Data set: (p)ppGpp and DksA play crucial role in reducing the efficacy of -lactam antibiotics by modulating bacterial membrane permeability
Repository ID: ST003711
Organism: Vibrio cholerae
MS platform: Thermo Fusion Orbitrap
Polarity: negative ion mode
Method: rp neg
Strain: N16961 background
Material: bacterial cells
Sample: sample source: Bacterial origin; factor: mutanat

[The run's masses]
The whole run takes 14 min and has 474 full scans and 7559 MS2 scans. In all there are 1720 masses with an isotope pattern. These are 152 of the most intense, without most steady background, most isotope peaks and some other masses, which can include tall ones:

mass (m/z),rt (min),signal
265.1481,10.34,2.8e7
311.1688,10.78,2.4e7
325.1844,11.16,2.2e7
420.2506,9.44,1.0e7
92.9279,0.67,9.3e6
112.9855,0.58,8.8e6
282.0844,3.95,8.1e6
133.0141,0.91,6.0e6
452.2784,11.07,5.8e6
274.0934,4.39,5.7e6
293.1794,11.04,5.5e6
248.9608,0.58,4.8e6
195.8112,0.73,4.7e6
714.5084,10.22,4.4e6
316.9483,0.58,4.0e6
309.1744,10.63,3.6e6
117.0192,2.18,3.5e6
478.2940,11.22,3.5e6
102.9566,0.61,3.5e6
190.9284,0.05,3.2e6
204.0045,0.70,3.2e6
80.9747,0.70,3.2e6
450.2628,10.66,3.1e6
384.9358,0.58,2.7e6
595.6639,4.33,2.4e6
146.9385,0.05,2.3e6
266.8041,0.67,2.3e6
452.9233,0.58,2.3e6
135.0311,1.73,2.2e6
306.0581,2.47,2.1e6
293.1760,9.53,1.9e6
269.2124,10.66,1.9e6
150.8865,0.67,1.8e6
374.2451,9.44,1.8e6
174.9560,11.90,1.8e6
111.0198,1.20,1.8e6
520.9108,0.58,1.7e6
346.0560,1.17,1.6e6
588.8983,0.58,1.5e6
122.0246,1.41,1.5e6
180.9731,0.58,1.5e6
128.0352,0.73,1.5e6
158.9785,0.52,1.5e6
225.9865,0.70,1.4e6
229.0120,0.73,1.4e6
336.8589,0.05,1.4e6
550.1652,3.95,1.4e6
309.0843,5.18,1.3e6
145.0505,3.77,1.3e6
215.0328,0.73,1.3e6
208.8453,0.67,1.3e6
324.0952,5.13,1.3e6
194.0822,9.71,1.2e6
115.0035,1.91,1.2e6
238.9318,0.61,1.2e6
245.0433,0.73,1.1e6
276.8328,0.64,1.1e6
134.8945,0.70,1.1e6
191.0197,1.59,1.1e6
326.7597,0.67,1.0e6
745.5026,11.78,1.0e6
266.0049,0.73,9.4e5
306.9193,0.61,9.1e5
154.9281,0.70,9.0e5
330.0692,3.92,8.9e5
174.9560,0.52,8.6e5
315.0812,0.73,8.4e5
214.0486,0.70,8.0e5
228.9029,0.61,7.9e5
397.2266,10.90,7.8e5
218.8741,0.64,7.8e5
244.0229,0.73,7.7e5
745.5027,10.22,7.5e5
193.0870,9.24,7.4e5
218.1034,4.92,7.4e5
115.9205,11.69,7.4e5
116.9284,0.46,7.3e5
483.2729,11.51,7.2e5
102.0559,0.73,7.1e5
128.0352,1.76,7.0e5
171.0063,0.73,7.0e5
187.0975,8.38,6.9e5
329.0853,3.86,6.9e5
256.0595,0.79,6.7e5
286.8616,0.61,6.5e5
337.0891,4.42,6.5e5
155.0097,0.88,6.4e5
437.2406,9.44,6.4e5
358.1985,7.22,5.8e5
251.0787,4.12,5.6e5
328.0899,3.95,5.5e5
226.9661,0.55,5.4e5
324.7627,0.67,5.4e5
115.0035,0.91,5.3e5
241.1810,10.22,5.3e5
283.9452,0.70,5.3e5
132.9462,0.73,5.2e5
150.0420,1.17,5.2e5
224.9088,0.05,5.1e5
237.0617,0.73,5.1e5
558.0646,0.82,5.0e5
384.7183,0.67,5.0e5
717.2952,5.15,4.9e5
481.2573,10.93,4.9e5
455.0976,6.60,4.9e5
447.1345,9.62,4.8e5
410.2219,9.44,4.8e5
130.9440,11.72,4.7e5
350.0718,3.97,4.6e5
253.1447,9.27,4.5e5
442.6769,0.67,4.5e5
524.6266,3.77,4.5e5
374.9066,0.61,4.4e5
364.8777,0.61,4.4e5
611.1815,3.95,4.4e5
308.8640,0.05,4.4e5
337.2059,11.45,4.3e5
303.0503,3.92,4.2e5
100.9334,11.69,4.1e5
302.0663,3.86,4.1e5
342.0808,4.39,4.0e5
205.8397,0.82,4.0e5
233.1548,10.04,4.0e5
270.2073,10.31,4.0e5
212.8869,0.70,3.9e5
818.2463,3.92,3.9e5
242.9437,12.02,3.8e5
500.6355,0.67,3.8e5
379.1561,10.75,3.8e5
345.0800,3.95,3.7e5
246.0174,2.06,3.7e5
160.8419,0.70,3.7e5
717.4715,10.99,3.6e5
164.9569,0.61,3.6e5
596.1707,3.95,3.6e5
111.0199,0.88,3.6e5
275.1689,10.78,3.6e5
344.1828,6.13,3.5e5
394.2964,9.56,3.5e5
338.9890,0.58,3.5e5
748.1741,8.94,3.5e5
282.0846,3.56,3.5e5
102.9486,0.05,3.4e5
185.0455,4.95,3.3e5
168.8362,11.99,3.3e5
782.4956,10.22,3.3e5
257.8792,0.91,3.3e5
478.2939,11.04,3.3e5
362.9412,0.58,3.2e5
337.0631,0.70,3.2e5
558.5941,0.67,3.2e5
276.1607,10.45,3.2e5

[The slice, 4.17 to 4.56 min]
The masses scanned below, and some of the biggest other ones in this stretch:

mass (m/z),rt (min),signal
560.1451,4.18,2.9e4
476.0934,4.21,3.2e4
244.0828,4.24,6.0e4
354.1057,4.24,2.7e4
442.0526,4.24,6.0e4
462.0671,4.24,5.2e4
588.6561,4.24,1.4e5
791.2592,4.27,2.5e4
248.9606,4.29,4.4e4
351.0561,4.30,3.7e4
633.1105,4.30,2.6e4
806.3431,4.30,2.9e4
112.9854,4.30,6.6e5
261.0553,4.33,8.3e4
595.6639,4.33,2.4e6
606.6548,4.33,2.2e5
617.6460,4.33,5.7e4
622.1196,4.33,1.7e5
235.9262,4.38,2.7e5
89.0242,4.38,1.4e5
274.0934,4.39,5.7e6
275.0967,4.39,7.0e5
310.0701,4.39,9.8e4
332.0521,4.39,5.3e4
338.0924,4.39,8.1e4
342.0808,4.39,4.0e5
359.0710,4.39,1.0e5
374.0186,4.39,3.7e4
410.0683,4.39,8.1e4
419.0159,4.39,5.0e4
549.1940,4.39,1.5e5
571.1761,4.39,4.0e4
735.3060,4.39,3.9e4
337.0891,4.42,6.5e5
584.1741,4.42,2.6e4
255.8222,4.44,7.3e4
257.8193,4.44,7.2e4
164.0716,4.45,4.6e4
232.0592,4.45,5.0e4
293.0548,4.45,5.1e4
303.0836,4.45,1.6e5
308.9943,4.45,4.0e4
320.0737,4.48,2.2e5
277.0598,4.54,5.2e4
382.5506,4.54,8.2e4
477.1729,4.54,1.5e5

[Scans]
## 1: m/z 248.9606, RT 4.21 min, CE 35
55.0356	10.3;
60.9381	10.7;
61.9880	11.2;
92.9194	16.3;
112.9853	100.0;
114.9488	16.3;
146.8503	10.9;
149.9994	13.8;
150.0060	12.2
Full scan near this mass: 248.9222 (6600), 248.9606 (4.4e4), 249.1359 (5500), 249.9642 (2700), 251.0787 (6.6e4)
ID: Reads as inorganic or metal-containing ion.

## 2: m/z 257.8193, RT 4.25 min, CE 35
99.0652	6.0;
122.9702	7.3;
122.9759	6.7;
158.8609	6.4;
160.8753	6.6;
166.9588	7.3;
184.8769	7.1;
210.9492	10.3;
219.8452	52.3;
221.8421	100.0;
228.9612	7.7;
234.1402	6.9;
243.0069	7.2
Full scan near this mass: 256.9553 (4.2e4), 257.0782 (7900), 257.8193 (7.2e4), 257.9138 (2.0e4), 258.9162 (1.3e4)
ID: Reads as inorganic or metal-containing ion.

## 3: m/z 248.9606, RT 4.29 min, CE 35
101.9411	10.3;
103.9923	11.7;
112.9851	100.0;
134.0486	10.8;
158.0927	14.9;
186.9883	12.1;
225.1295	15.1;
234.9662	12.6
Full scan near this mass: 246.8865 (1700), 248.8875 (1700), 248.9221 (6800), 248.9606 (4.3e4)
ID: Reads as inorganic or metal-containing ion. This scan alone may not settle the call.

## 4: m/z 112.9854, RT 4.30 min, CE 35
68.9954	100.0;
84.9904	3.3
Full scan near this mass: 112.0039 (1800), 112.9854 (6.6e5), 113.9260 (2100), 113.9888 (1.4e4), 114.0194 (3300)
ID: [M-H]- of C2HF3O2; best candidate, uncertain: Trifluoroacetic acid, O=C(O)C(F)(F)F. Class: Carboxylic acids and derivatives.
Candidates for C2HF3O2 [M-H]-, with the chance of each: 0.60 Trifluoroacetic acid, O=C(O)C(F)(F)F | 0.40 none of these
Fragment ions: m/z 68.9954 CF3- loss of CO2

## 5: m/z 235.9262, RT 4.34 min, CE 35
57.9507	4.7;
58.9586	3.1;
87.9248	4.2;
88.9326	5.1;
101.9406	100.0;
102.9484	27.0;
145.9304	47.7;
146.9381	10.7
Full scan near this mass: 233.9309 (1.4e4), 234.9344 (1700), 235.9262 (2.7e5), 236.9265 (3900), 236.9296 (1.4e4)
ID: Reads as inorganic or metal-containing ion.

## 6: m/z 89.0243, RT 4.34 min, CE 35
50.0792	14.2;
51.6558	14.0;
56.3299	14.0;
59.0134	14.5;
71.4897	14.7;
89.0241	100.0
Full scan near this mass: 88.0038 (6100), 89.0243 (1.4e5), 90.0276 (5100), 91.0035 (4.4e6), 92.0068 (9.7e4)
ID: The ion is C3H5O3-. This scan alone may not settle the call.

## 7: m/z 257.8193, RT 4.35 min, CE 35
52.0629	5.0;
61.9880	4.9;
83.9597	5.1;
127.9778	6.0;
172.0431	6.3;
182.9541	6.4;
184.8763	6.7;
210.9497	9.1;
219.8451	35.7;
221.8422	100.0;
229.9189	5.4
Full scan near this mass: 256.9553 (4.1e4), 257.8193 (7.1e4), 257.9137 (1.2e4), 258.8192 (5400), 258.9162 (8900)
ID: Reads as inorganic or metal-containing ion.

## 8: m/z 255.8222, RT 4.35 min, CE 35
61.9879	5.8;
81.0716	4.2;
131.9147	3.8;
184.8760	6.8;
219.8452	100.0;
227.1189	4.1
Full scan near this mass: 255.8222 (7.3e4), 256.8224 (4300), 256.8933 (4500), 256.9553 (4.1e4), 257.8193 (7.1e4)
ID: Reads as inorganic or metal-containing ion. This scan alone may not settle the call.

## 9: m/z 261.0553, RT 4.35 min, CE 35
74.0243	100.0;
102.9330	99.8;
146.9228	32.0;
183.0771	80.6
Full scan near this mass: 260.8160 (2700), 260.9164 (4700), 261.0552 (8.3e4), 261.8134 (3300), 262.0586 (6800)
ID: C9H13N2O5S-; most likely C9H14N2O5S as [M-H]-. No structure assigned. Class: Carboxylic acids and derivatives. This scan alone may not settle the call.
Candidates for C9H14N2O5S [M-H]-, with the chance of each: 0.12 O=C(O)CNC(=O)C1CCSCC(C(=O)O)N1 (in silico) | 0.03 2-(1,3-thiazolidine-4-carbonylamino)pentanedioic acid, O=C(O)CCC(NC(=O)C1CSCN1)C(=O)O | 0.85 none of these
Fragment ions: m/z 183.0771 C8H11N2O3- loss of CH2O2S | m/z 74.0243 C2H4NO2-

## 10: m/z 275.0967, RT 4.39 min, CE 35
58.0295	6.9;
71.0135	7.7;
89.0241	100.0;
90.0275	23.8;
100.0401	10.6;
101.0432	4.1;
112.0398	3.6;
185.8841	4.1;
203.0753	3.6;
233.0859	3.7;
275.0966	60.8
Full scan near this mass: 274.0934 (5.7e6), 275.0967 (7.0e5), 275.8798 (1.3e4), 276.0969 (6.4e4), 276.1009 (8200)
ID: C11H16NO7-; most likely C11H17NO7 as [M-H]-. No structure assigned. What was isolated is the M+1 isotope of that ion.

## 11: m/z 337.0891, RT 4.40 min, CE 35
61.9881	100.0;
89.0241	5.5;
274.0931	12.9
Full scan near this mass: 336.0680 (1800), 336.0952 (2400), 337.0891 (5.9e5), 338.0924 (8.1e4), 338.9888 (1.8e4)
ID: Ion formula probably C11H17N2O10-.
Fragment ions: m/z 89.0241 C3H5O3-

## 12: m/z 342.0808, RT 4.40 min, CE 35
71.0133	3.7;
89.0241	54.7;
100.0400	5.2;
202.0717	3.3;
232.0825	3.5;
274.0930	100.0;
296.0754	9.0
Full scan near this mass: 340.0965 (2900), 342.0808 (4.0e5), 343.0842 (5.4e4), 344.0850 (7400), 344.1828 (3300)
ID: The ion is C12H17NNaO9-. Another ion of the same compound would help confirm this.
Fragment ions: m/z 296.0754 C11H15NNaO7- loss of CH2O2 | m/z 274.0930 C11H16NO7- loss of CHNaO2 | m/z 100.0400 C4H6NO2- | m/z 89.0241 C3H5O3-

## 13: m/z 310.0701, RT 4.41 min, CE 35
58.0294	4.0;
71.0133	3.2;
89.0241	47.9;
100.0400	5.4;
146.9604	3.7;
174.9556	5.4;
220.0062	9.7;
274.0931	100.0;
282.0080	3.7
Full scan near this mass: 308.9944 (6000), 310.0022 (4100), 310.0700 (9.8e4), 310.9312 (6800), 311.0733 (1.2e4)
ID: C11H17ClNO7-; most likely C11H17NO7 as [M+Cl]-. No structure assigned.
Candidates for C11H17NO7 [M+Cl]-, with the chance of each: 0.48 CC(O)=NC1C2OCC(O2)C(O)C1OC(C)C(=O)O | 0.03 CC(=O)NC1C2COC(O2)C(O)C1OC(C)C(=O)O | 0.49 none of these
Fragment ions: m/z 274.0931 C11H16NO7- loss of HCl | m/z 100.0400 C4H6NO2- | m/z 89.0241 C3H5O3- | m/z 58.0294 C2H4NO-

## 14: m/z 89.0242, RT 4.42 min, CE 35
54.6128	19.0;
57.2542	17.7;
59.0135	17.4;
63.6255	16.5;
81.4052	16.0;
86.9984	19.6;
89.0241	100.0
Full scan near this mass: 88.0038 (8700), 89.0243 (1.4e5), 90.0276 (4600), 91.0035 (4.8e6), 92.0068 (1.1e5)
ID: Ion formula probably C3H5O3-. May be an in-source fragment.

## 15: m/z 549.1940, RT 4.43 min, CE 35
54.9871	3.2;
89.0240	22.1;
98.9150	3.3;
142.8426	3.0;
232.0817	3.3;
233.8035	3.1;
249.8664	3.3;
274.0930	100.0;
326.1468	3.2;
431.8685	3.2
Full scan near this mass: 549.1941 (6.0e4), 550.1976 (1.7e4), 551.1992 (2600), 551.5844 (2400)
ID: Elutes with scan 13, and together they fit one molecule, C11H17NO7, as [M+Cl]- there and [2M-H]- here. That would make the ion C22H33N2O14-.
Fragment ions: m/z 274.0930 C11H16NO7- | m/z 89.0240 C3H5O3-

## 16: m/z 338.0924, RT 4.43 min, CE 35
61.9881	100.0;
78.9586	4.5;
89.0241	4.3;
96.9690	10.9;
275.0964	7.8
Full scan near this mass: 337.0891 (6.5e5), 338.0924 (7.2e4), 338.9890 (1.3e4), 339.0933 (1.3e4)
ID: Candidate ion formulas, none certain: C12H22NO6P2-, score 0.40.

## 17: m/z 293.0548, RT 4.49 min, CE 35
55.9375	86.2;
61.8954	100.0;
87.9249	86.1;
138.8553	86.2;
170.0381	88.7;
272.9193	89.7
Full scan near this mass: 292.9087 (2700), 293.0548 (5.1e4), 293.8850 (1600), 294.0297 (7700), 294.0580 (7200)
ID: Reads as inorganic or metal-containing ion.

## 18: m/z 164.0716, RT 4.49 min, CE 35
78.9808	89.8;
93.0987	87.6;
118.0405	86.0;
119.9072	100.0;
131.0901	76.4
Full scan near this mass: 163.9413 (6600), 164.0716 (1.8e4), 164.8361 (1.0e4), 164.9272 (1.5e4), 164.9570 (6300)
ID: Ion formula probably C9H10NO2-. Some main peaks are unassigned, so the spectrum may be mixed.

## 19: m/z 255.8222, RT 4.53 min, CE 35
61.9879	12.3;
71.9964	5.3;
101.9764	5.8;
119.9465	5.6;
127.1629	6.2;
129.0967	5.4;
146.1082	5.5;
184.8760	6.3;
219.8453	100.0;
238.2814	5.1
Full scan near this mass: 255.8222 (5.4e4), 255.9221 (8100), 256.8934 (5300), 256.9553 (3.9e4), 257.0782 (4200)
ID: Reads as inorganic or metal-containing ion.

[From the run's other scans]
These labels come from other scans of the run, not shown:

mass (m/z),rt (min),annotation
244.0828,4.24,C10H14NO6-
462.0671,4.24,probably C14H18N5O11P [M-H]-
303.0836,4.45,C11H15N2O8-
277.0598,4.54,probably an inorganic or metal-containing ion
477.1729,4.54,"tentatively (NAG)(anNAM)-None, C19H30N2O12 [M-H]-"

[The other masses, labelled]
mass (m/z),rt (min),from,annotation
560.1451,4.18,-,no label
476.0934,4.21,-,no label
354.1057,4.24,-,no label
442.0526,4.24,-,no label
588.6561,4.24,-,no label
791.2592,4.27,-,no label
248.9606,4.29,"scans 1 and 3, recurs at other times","probably an inorganic or metal-containing ion (perhaps background, or a peak's tail)"
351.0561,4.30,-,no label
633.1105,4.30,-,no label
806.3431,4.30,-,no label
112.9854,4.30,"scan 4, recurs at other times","tentatively Trifluoroacetic acid, C2HF3O2 [M-H]-, usually a lab contaminant (perhaps background, or a peak's tail)"
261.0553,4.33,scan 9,probably C9H14N2O5S [M-H]-
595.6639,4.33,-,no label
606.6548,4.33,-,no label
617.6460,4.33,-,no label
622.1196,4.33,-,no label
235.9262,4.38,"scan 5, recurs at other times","probably an inorganic or metal-containing ion (perhaps background, or a peak's tail)"
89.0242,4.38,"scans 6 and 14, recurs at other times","probably C3H5O3- (perhaps background, or a peak's tail)"
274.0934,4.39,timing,probably [M-H]- of the molecule that gives 310.0701 (C11H17NO7)
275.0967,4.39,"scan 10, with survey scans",probably an isotope peak of 274.0934
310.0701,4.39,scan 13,probably C11H17NO7 [M+Cl]-
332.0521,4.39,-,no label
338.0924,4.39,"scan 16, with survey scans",probably an isotope peak of 337.0891
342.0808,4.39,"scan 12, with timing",probably [M-H+HCOONa]- of the molecule that gives 310.0701 (C11H17NO7)
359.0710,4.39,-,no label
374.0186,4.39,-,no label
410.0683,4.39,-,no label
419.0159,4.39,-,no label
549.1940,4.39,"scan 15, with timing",probably [2M-H]- of the molecule that gives 310.0701 (C11H17NO7)
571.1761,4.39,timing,probably [2M+Na-2H]- of the molecule that gives 310.0701 (C11H17NO7)
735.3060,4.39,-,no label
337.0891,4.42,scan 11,tentatively C11H17N2O10-
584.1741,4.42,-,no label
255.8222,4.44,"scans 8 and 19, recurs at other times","probably an inorganic or metal-containing ion (perhaps background, or a peak's tail)"
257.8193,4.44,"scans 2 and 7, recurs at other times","probably an inorganic or metal-containing ion (perhaps background, or a peak's tail)"
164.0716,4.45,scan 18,tentatively C9H10NO2- (the spectrum may be mixed)
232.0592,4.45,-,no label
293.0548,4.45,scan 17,probably an inorganic or metal-containing ion
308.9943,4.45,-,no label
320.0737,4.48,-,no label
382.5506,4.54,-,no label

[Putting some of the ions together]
- At 4.39 min, 5 masses probably come from one molecule, C11H17NO7: 310.0701 [M+Cl]-, 274.0934 [M-H]-, 342.0808 [M-H+HCOONa]-, 549.1940 [2M-H]- and 571.1761 [2M+Na-2H]-.